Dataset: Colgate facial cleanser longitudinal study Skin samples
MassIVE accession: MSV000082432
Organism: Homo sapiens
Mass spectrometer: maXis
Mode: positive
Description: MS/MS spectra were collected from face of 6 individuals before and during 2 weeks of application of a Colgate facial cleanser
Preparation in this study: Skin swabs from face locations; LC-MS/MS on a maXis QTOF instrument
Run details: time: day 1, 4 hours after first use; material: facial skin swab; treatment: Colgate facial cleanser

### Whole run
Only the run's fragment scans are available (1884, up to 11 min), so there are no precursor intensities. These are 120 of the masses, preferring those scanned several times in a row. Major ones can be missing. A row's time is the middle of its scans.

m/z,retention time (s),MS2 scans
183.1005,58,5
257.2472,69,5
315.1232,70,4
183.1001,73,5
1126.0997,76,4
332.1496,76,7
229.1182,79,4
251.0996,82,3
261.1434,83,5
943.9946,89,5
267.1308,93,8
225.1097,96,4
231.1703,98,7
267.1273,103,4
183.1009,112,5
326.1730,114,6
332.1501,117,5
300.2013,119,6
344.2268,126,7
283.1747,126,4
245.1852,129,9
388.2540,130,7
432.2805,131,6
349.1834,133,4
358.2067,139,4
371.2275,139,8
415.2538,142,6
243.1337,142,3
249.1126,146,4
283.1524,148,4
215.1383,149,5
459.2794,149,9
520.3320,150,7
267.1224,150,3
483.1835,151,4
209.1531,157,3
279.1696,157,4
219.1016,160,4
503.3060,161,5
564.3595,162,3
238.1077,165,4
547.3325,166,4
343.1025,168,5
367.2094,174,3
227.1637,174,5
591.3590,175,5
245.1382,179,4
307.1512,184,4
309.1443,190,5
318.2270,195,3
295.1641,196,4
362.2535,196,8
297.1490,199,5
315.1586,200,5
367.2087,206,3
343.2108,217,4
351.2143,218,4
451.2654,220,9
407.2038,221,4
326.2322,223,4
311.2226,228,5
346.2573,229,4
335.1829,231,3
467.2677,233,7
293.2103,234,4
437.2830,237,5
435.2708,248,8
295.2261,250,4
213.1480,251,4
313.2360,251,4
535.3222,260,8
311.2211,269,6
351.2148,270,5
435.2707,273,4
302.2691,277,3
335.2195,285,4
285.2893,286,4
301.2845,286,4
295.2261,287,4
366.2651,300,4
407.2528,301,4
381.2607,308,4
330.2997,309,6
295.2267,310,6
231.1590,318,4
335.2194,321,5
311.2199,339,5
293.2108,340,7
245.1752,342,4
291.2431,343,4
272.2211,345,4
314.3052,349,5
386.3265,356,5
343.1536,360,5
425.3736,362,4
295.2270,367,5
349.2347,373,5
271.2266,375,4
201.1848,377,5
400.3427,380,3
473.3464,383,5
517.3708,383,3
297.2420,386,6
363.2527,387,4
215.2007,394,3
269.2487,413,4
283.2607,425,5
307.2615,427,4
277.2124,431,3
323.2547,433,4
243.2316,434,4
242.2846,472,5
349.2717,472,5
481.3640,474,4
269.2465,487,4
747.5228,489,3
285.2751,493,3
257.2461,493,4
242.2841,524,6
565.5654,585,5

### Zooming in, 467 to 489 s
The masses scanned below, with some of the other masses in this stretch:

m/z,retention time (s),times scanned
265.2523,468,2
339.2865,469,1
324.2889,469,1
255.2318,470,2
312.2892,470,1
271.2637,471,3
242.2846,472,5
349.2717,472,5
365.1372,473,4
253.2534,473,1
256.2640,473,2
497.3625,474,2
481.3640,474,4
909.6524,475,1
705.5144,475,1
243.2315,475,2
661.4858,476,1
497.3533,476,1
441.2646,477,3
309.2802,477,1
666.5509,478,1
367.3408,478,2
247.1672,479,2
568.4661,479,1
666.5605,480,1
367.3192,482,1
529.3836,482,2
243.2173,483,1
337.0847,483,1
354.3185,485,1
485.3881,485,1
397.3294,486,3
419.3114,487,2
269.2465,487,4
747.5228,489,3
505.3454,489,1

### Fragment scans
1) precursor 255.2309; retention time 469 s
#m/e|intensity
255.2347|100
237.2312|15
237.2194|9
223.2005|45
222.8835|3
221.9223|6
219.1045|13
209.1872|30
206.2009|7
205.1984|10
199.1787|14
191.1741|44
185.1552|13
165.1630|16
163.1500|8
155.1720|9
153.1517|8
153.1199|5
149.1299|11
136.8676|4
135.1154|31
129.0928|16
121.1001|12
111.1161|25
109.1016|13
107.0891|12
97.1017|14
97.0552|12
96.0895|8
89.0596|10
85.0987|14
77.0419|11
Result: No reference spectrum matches. No formula scored well. Losses from the precursor: H2O to 237.2194. By mass alone: 111.1161 C8H15+, 109.1016 C8H13+, 97.1017 C7H13+, 89.0596 C4H9O2+. Commonly read as 89.0596 (polyethylene glycol unit), though other structures fit.

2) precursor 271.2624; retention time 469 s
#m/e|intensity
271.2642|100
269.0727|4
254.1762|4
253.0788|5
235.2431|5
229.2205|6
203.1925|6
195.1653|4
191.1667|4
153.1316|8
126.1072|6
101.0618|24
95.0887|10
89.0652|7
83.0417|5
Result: Tentative composition C17H35O2+.

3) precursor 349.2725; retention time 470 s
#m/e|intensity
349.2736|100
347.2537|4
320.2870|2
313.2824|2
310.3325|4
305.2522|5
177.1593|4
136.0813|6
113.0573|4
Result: Tentative composition C22H37O3+. This scan alone may not settle the call.

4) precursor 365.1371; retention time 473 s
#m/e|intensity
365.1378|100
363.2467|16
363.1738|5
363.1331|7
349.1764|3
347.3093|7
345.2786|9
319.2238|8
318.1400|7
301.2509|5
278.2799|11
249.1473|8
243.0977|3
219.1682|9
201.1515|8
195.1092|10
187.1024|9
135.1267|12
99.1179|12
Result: Tentative composition C20H22NaO5+. This scan alone may not settle the call.

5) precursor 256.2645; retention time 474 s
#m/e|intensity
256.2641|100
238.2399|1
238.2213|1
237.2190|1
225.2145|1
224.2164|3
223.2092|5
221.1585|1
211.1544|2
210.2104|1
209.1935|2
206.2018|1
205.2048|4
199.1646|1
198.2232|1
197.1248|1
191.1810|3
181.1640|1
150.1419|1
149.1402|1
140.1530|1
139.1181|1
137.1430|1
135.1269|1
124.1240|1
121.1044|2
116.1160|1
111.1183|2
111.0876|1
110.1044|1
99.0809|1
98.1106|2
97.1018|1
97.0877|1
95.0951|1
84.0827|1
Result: Tentative composition C16H34NO+. This scan alone may not settle the call.

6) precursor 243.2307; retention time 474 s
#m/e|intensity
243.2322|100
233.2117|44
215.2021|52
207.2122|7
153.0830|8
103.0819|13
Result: The ion is C15H31O2+. This scan alone may not settle the call.

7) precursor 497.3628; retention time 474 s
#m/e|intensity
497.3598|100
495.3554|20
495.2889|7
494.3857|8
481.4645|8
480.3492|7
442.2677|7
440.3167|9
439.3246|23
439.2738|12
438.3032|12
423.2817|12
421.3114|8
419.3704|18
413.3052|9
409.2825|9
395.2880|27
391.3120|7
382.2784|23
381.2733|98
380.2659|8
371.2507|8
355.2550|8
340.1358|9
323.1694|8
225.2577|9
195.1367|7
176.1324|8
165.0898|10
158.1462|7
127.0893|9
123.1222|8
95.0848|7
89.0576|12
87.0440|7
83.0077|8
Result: Tentative composition C30H50NaO4+. This scan alone may not settle the call.

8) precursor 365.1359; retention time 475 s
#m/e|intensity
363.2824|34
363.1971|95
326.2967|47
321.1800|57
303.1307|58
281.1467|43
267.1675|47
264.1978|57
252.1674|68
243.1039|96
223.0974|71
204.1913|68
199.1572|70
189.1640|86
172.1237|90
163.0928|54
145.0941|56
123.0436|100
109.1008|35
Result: Tentative composition C20H22NaO5+. This scan alone may not settle the call.

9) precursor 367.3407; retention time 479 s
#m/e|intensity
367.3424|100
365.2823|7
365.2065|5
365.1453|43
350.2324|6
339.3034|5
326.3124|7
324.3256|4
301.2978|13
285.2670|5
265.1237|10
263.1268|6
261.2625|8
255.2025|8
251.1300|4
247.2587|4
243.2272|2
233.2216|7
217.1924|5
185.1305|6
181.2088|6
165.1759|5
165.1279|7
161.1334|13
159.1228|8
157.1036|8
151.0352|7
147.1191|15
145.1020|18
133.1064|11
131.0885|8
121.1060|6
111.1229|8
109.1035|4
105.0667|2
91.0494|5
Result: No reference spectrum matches. No formula scored well. By mass alone: 165.1279 C11H17O+, 161.1334 C12H17+, 159.1228 C6H15N4O+, 145.1020 C11H13+.

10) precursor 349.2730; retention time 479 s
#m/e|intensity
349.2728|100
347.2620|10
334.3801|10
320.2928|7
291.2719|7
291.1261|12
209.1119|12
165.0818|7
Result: Tentative composition C22H37O3+. This scan alone may not settle the call.

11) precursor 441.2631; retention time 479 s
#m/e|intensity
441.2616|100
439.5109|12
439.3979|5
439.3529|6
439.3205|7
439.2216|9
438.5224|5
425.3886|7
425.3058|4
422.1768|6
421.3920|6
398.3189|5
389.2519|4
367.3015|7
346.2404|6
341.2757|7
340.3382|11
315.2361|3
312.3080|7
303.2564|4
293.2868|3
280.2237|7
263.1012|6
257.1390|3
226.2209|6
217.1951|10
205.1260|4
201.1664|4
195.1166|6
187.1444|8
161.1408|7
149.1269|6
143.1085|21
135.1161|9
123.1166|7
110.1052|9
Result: Tentative composition C27H37O5+. This scan alone may not settle the call.

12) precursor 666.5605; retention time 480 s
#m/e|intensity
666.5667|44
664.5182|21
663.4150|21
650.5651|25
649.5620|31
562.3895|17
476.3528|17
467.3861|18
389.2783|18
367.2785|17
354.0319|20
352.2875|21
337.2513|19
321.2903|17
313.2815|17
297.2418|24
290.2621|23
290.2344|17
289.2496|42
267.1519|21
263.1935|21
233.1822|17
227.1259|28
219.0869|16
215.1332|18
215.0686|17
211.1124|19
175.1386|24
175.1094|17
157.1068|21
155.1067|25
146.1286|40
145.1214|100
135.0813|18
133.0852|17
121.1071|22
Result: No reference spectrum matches. No formula scored well. By mass alone: 146.1286 C6H16N3O+, 135.0813 C9H11O+.

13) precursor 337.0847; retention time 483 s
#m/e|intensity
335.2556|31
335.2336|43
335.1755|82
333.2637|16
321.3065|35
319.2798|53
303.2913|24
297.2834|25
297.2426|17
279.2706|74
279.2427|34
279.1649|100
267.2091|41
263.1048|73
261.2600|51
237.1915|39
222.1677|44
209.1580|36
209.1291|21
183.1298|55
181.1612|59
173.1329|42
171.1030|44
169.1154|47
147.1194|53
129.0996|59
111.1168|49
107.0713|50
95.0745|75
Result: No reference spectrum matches. No formula scored well. By mass alone: 173.1329 C13H17+, 111.1168 C8H15+.

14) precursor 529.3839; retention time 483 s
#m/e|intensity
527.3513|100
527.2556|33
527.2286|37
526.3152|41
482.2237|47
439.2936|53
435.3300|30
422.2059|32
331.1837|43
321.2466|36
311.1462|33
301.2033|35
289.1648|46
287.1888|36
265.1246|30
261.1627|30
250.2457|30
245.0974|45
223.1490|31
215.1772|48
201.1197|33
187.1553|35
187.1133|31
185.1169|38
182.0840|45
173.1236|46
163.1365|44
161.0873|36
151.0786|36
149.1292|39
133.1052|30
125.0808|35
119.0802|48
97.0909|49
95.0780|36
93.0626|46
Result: Tentative composition C33H53O5+. This scan alone may not settle the call. Much of the strong signal is not assigned to this ion.

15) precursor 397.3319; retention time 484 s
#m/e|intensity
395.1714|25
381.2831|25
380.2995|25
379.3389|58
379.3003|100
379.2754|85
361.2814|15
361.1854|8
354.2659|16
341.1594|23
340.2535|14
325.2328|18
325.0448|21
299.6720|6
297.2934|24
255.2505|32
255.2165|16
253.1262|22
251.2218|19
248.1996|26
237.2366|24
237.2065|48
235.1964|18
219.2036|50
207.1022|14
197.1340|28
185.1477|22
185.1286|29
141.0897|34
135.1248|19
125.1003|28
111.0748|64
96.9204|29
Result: Tentative composition C24H45O4+. This scan alone may not settle the call.

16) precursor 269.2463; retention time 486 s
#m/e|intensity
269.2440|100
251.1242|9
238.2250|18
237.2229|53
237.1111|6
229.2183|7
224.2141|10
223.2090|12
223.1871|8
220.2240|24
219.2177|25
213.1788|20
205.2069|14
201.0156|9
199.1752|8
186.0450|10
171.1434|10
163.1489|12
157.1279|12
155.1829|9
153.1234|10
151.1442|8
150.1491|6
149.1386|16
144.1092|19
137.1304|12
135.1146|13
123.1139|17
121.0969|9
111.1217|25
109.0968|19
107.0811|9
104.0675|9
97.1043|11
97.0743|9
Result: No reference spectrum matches. No formula scored well.

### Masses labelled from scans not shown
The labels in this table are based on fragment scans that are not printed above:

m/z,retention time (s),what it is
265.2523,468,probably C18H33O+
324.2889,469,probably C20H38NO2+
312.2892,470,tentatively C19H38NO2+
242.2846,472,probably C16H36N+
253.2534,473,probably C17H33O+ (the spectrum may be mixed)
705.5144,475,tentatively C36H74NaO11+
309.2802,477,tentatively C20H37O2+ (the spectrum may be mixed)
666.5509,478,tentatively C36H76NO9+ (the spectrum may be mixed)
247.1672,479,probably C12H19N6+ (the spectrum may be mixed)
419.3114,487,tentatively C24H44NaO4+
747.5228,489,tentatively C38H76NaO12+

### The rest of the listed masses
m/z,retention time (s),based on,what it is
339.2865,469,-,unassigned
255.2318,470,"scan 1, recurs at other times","unassigned (perhaps background, or a peak's tail)"
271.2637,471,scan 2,tentatively C17H35O2+
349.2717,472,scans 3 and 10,tentatively C22H37O3+
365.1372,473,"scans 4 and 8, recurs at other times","tentatively C20H22NaO5+ (perhaps background, or a peak's tail)"
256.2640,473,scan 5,tentatively C16H34NO+
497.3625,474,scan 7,tentatively C30H50NaO4+
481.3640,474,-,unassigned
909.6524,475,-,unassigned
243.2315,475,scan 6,probably C15H31O2+
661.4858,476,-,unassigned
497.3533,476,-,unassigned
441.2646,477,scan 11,tentatively C27H37O5+
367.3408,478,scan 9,unassigned
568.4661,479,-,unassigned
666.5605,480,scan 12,unassigned
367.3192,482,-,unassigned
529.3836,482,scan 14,tentatively C33H53O5+ (the spectrum may be mixed)
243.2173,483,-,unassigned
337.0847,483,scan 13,unassigned
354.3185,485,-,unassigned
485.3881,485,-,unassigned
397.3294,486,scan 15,tentatively C24H45O4+
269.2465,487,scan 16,unassigned
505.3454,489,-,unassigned